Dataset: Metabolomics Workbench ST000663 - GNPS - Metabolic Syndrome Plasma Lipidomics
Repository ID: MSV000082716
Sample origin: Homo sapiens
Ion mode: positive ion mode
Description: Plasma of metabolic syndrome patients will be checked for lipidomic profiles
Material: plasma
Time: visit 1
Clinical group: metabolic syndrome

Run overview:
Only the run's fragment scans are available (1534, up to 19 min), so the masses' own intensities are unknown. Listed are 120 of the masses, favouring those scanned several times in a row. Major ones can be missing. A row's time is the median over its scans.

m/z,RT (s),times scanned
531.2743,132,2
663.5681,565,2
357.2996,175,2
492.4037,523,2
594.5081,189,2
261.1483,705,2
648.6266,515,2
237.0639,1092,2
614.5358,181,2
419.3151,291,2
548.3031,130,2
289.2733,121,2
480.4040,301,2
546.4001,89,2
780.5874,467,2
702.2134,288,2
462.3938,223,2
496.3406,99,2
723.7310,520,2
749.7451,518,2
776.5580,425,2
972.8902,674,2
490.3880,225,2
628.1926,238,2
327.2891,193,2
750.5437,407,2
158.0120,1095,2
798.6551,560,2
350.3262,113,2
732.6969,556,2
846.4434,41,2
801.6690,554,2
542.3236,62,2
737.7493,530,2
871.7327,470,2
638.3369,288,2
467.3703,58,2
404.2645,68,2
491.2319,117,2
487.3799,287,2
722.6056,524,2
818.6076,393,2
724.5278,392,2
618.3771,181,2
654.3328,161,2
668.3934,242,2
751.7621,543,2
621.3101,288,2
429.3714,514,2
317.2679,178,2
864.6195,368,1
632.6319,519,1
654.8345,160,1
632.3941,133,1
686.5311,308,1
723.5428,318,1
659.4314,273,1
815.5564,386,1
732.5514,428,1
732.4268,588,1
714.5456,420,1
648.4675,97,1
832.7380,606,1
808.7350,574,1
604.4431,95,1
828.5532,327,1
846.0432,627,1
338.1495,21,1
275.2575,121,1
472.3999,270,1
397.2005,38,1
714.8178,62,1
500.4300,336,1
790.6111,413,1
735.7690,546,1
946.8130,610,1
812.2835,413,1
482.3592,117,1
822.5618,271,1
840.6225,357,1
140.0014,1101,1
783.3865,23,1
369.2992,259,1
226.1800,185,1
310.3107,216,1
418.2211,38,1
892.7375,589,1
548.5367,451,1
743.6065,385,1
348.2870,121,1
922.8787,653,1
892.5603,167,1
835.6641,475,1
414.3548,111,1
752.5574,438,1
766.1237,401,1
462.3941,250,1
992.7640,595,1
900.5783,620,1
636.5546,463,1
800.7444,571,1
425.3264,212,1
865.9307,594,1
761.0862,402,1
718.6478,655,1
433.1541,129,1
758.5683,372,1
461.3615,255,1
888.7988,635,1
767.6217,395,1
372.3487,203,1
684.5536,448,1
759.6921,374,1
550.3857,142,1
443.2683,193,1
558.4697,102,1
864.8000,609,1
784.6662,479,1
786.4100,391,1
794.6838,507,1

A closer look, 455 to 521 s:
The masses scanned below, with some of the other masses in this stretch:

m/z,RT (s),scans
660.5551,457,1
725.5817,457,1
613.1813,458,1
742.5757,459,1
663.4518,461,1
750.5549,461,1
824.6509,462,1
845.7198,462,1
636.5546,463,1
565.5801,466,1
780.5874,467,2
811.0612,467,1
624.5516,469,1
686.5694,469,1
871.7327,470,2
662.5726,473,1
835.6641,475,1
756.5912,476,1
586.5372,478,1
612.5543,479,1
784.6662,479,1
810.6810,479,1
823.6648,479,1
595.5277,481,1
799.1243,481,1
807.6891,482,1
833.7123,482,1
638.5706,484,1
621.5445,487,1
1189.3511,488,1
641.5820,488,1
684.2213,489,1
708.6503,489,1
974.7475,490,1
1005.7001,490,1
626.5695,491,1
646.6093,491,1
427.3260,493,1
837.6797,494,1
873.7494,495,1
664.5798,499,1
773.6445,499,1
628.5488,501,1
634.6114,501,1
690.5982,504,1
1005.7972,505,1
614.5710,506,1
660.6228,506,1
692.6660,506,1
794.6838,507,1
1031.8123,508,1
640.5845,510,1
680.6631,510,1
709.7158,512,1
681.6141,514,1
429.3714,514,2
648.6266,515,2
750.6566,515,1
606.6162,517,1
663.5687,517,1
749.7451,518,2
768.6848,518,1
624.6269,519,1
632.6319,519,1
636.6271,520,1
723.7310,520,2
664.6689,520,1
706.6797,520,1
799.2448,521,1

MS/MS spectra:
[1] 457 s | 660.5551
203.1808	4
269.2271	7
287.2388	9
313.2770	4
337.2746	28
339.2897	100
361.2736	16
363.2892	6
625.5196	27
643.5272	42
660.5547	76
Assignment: DG 38:5, C41H70O5, [M+NH4]+; diacylglycerol by its class-specific fragments.
Annotated peaks:
  660.5547 C41H74NO5+ precursor
  643.5272 C41H71O5+ (loss of NH3)
  625.5196 C41H69O4+ (loss of H2O + NH3)
  363.2892 C23H39O3+
  361.2736 C23H37O3+
  339.2897 C21H39O3+
  337.2746 C21H37O3+
  287.2388 C20H31O+
  269.2271 C20H29+

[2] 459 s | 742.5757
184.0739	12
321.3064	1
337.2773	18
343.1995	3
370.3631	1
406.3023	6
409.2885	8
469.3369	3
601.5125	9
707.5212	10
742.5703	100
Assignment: Lipid: PC O-34:3 (C42H80NO7P, [M+H]+).
Annotated peaks:
  742.5703 C42H81NO7P+ precursor
  409.2885 C24H42O3P+
  337.2773 C24H35N+•
  184.0739 C5H15NO4P+

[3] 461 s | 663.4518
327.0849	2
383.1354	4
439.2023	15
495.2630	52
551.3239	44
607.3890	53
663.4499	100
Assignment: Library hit: Tris(2,4-di-tert-butylphenyl)phosphate; C42H63O4P; [M+H]+; CC(C)(C)c1ccc(OP(=O)(Oc2ccc(C(C)(C)C)cc2C(C)(C)C)Oc2ccc(C(C)(C)C)cc2C(C)(C)C)c(C(C)(C)C)c1.
Annotated peaks:
  663.4499 C42H64O4P+ precursor
  607.3890 C38H56O4P+ (loss of C4H8)
  495.2630 C30H40O4P+ (loss of C12H24)
  439.2023 C26H32O4P+

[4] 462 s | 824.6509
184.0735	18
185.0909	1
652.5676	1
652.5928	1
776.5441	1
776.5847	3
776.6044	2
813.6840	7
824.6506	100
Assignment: Level 3: PC O-40:4 | C48H90NO7P | [M+H]+.
Annotated peaks:
  824.6506 C48H91NO7P+ precursor
  184.0735 C5H15NO4P+

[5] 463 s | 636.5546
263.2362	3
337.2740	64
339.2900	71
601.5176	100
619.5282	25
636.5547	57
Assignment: Level 3: DG 18:1_18:2 | C39H70O5 | [M+NH4]+.
Annotated peaks:
  636.5547 C39H74NO5+ precursor
  619.5282 C39H71O5+ (loss of NH3)
  601.5176 C39H69O4+ (loss of H2O + NH3)
  339.2900 C21H39O3+
  337.2740 C21H37O3+

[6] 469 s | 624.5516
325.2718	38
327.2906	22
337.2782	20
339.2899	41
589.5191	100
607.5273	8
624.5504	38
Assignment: DG 35:2, C38H70O5, [M+NH4]+; diacylglycerol by its class-specific fragments.
Annotated peaks:
  624.5504 C38H74NO5+ precursor
  607.5273 C38H71O5+ (loss of NH3)
  589.5191 C38H69O4+ (loss of H2O + NH3)
  339.2899 C21H39O3+
  337.2782 C24H35N+•
  327.2906 C20H39O3+
  325.2718 C20H37O3+

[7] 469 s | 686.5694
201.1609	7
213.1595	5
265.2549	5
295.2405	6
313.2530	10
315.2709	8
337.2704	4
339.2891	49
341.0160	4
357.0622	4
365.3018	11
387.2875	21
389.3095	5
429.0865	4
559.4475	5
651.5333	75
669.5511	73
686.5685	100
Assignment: DG 18:1_22:5, C43H72O5, [M+NH4]+; diacylglycerol by its class-specific fragments.
Annotated peaks:
  686.5685 C43H76NO5+ precursor
  669.5511 C43H73O5+ (loss of NH3)
  651.5333 C43H71O4+ (loss of H2O + NH3)
  387.2875 C25H39O3+
  339.2891 C21H39O3+
  315.2709 C22H35O+
  313.2530 C22H33O+
  295.2405 C22H31+
  265.2549 C18H33O+

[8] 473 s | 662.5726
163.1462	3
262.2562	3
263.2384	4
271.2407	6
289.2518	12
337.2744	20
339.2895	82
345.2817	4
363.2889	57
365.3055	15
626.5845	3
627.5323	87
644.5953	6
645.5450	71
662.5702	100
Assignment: diacylglycerol; DG 18:1_20:3; C41H72O5; [M+NH4]+.
Annotated peaks:
  662.5702 C41H76NO5+ precursor
  645.5450 C41H73O5+ (loss of NH3)
  627.5323 C41H71O4+ (loss of H2O + NH3)
  365.3055 C23H41O3+
  363.2889 C23H39O3+
  345.2817 C23H37O2+
  339.2895 C21H39O3+
  337.2744 C21H37O3+
  289.2518 C20H33O+
  271.2407 C20H31+
  263.2384 C18H31O+

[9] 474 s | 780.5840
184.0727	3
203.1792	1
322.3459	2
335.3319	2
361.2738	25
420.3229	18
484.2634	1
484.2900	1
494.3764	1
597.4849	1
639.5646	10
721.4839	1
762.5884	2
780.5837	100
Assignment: Level 4: C45H83NO7P+.
Annotated peaks:
  780.5837 C45H83NO7P+ precursor
  494.3764 C29H53NO3P+
  420.3229 C22H47NO4P+
  361.2738 C23H37O3+
  335.3319 C23H43O+
  322.3459 C22H44N+
  184.0727 C5H15NO4P+

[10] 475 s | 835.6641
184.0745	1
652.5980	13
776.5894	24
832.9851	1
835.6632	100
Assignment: [M+Na]+ of SM 42:2;O2, C47H93N2O6P.
Annotated peaks:
  835.6632 C47H93N2NaO6P+ precursor
  776.5894 C44H84NNaO6P+ (loss of C3H9N)

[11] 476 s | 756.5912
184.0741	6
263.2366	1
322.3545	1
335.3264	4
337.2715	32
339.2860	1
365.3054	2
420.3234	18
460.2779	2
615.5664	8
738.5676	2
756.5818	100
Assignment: Level 4: C43H83NO7P+.
Annotated peaks:
  756.5818 C43H83NO7P+ precursor
  420.3234 C22H47NO4P+
  365.3054 C23H41O3+
  337.2715 C21H37O3+
  184.0741 C5H15NO4P+

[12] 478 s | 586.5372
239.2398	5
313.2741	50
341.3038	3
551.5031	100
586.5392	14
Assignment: The fragments point to diacylglycerol: DG 16:0_16:0, C35H68O5, [M+NH4]+. The spectrum gives chain length, not branching or attachment site.
Annotated peaks:
  586.5392 C35H72NO5+ precursor
  551.5031 C35H67O4+ (loss of H2O + NH3)
  313.2741 C19H37O3+

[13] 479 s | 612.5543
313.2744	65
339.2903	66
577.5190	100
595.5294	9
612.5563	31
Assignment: Level 3: DG 16:0_18:1 | C37H70O5 | [M+NH4]+.
Annotated peaks:
  612.5563 C37H74NO5+ precursor
  595.5294 C37H71O5+ (loss of NH3)
  577.5190 C37H69O4+ (loss of H2O + NH3)
  339.2903 C21H39O3+
  313.2744 C19H37O3+

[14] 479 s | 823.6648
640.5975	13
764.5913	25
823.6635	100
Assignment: [M+Na]+ of SM 41:1;O2, C46H93N2O6P.
Annotated peaks:
  823.6635 C46H93N2NaO6P+ precursor
  764.5913 C43H84NNaO6P+ (loss of C3H9N)

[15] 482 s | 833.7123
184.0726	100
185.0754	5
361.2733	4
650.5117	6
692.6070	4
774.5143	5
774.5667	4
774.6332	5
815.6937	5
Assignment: Likely formula C47H97N2O7P ([M+H]+, ion C47H98N2O7P+).
Annotated peaks:
  774.6332 C44H89NO7P+ (loss of C3H9N)
  650.5117 C35H73NO7P+ (loss of C12H25N)
  361.2733 C23H37O3+
  184.0726 C5H15NO4P+

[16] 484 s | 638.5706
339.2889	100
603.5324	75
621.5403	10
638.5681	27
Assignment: Fragments are those of a diacylglycerol. Mass fits DG 18:1_18:1, C39H72O5, as [M+NH4]+. Chain lengths come from the fragments; sn-positions and double-bond positions are open.
Annotated peaks:
  638.5681 C39H76NO5+ precursor
  603.5324 C39H71O4+ (loss of H2O + NH3)
  339.2889 C21H39O3+

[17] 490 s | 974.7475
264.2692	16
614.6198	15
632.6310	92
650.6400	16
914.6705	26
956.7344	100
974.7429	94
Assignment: Likely formula C54H103NO13 ([M+H]+, ion C54H104NO13+).
Annotated peaks:
  974.7429 C54H104NO13+ precursor
  956.7344 C54H102NO12+ (loss of H2O)
  914.6705 C51H94O13+•
  632.6310 C42H82NO2+
  614.6198 C42H80NO+
  264.2692 C18H34N+

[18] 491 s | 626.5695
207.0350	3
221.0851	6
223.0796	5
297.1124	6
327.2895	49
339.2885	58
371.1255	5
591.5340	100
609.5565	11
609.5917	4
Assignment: The fragments point to diacylglycerol: DG 17:0_18:1, C38H72O5, [M+NH4]+.
Annotated peaks:
  591.5340 C38H71O4+ (loss of H2O + NH3)
  339.2885 C21H39O3+
  327.2895 C20H39O3+

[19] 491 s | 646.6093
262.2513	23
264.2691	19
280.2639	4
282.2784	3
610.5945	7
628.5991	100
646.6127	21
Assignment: Likely formula C42H79NO3 ([M+H]+, ion C42H80NO3+).
Annotated peaks:
  646.6127 C42H80NO3+ precursor
  628.5991 C42H78NO2+ (loss of H2O)
  610.5945 C42H76NO+ (loss of 2 H2O)
  264.2691 C18H34N+
  262.2513 C18H32N+

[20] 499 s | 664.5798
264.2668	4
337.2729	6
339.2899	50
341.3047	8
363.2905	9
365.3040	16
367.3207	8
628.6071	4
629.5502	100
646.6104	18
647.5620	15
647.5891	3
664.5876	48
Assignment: Likely formula C41H74O5 ([M+NH4]+, ion C41H78NO5+).
Annotated peaks:
  664.5876 C41H78NO5+ precursor
  647.5620 C41H75O5+ (loss of NH3)
  629.5502 C41H73O4+ (loss of H2O + NH3)
  367.3207 C23H43O3+
  365.3040 C23H41O3+
  363.2905 C23H39O3+
  341.3047 C21H41O3+
  339.2899 C21H39O3+
  337.2729 C21H37O3+

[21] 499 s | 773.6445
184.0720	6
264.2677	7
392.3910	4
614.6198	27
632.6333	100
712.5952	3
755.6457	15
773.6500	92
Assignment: Composition C44H90N2O6P+; not identified further. Class: Organic phosphoric acids and derivatives.
Annotated peaks:
  773.6500 C44H90N2O6P+ precursor
  755.6457 C44H88N2O5P+ (loss of H2O)
  632.6333 C42H82NO2+ (loss of C2H8NO4P)
  614.6198 C42H80NO+
  264.2677 C18H34N+

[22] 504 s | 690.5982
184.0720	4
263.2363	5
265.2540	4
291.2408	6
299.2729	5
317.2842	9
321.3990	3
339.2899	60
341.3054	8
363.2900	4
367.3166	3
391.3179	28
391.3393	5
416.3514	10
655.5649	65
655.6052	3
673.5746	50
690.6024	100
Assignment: diacylglycerol; DG 18:1_22:3; C43H76O5; [M+NH4]+.
Annotated peaks:
  690.6024 C43H80NO5+ precursor
  673.5746 C43H77O5+ (loss of NH3)
  655.5649 C43H75O4+ (loss of H2O + NH3)
  416.3514 C27H46NO2+
  391.3393 C22H47O5+
  363.2900 C23H39O3+
  341.3054 C21H41O3+
  339.2899 C21H39O3+
  317.2842 C22H37O+
  299.2729 C22H35+
  265.2540 C18H33O+
  263.2363 C18H31O+

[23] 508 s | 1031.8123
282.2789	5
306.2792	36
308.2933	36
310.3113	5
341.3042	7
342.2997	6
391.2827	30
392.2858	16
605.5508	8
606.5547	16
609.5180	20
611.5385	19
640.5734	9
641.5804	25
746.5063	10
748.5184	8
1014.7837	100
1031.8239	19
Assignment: Tentative composition C61H112N2O8P+.
Annotated peaks:
  1031.8239 C61H112N2O8P+ precursor
  1014.7837 C61H109NO8P+ (loss of NH3)
  606.5547 C35H77NO4P+
  342.2997 C20H40NO3+
  341.3042 C21H41O3+
  310.3113 C20H40NO+
  308.2933 C20H38NO+
  306.2792 C20H36NO+
  282.2789 C18H36NO+

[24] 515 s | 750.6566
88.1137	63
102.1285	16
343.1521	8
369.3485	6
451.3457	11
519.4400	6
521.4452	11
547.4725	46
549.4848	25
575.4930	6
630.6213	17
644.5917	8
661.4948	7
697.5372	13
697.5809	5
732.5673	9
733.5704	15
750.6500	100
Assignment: Tentative composition C46H88NO6+.
Annotated peaks:
  630.6213 C42H80NO2+ (loss of C4H8O4)
  549.4848 C35H65O4+
  547.4725 C35H63O4+
  521.4452 C32H59NO4+•
  519.4400 C33H59O4+
  451.3457 C27H47O5+

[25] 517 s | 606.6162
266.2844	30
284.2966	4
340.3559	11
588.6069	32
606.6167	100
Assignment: Composition C40H80NO2+; not identified further. Class: Sphingolipids.
Annotated peaks:
  606.6167 C40H80NO2+ precursor
  588.6069 C40H78NO+ (loss of H2O)
  340.3559 C22H46NO+
  284.2966 C18H38NO+
  266.2844 C18H36N+

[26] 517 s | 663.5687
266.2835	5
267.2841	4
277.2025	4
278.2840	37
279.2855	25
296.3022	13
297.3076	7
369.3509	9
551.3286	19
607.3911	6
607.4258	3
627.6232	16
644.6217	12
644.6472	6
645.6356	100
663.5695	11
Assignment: Composition C45H75O3+; not identified further. This scan alone may not settle the call. Some main peaks are unassigned, so the spectrum may be mixed.

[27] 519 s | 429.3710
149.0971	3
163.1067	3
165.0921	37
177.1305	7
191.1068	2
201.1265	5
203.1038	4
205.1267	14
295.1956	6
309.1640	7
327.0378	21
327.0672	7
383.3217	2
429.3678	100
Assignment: Small ions: 163.1067 C6H15N2O3+, 149.0971 C10H13O+.

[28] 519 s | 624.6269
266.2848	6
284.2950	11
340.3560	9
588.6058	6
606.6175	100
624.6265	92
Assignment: Lipid Cer 40:0;O2 (C40H81NO3, [M+H]+), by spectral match.
Annotated peaks:
  624.6265 C40H82NO3+ precursor
  606.6175 C40H80NO2+ (loss of H2O)
  588.6058 C40H78NO+ (loss of 2 H2O)
  340.3560 C22H46NO+
  284.2950 C18H38NO+
  266.2848 C18H36N+

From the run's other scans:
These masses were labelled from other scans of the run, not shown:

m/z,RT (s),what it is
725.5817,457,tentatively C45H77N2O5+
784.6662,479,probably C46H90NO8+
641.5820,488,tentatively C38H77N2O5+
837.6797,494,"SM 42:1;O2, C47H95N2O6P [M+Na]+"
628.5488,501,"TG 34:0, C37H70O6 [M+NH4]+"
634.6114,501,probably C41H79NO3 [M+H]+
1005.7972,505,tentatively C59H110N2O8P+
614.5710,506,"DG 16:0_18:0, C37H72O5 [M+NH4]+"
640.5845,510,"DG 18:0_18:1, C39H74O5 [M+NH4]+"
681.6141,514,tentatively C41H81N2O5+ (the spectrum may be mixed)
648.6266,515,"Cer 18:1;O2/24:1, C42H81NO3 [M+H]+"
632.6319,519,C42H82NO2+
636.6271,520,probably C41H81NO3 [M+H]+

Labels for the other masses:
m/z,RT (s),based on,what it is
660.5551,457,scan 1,"DG 38:5, C41H70O5 [M+NH4]+"
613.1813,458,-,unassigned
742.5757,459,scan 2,"PC O-34:3, C42H80NO7P [M+H]+"
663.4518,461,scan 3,"putatively Tris(2,4-di-tert-butylphenyl)phosphate, C42H63O4P [M+H]+, usually a lab contaminant"
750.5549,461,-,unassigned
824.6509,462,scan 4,"PC O-40:4, C48H90NO7P [M+H]+"
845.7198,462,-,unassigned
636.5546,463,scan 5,"DG 18:1_18:2, C39H70O5 [M+NH4]+"
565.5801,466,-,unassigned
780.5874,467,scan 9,C45H83NO7P+
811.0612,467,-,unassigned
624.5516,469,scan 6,"DG 35:2, C38H70O5 [M+NH4]+"
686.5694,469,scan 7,"DG 18:1_22:5, C43H72O5 [M+NH4]+"
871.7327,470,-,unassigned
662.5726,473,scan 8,"DG 18:1_20:3, C41H72O5 [M+NH4]+"
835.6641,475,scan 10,"SM 42:2;O2, C47H93N2O6P [M+Na]+"
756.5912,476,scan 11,C43H83NO7P+
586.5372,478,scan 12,"DG 16:0_16:0, C35H68O5 [M+NH4]+"
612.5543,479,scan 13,"DG 16:0_18:1, C37H70O5 [M+NH4]+"
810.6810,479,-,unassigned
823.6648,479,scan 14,"SM 41:1;O2, C46H93N2O6P [M+Na]+"
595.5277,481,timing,probably [M+H]+ of the molecule that gives 612.5543 (DG 16:0_18:1)
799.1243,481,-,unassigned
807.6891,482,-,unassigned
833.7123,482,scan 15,probably C47H97N2O7P [M+H]+
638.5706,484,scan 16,"DG 18:1_18:1, C39H72O5 [M+NH4]+"
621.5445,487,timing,probably [M+H]+ of the molecule that gives 638.5706 (DG 18:1_18:1)
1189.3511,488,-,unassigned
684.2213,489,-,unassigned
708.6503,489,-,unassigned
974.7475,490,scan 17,probably C54H103NO13 [M+H]+
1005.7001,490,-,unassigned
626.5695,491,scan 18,"DG 17:0_18:1, C38H72O5 [M+NH4]+"
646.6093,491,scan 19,probably C42H79NO3 [M+H]+
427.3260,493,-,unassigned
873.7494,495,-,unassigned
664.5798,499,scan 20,probably C41H74O5 [M+NH4]+
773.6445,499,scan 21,C44H90N2O6P+
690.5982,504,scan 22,"DG 18:1_22:3, C43H76O5 [M+NH4]+"
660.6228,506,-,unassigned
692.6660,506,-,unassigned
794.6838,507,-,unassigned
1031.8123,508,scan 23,tentatively C61H112N2O8P+
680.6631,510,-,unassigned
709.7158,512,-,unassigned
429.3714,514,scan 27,unassigned
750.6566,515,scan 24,tentatively C46H88NO6+
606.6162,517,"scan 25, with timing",probably [M+H-H2O]+ of the molecule that gives 624.6269 (putatively Cer 40:0;O2)
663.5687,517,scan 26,probably C45H75O3+ (the spectrum may be mixed)
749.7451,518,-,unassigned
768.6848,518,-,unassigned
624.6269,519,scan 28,"putatively Cer 40:0;O2, C40H81NO3 [M+H]+"
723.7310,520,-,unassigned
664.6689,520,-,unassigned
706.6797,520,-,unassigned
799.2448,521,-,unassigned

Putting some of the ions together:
- At 479 s, 2 masses probably come from one molecule, DG 16:0_18:1 (C37H70O5): 612.5543 [M+NH4]+ and 595.5277 [M+H]+.
- At 484 s, 2 masses probably come from one molecule, DG 18:1_18:1 (C39H72O5): 638.5706 [M+NH4]+ and 621.5445 [M+H]+.
- At 519 s, 2 masses probably come from one molecule, putatively Cer 40:0;O2 (C40H81NO3): 624.6269 [M+H]+ and 606.6162 [M+H-H2O]+.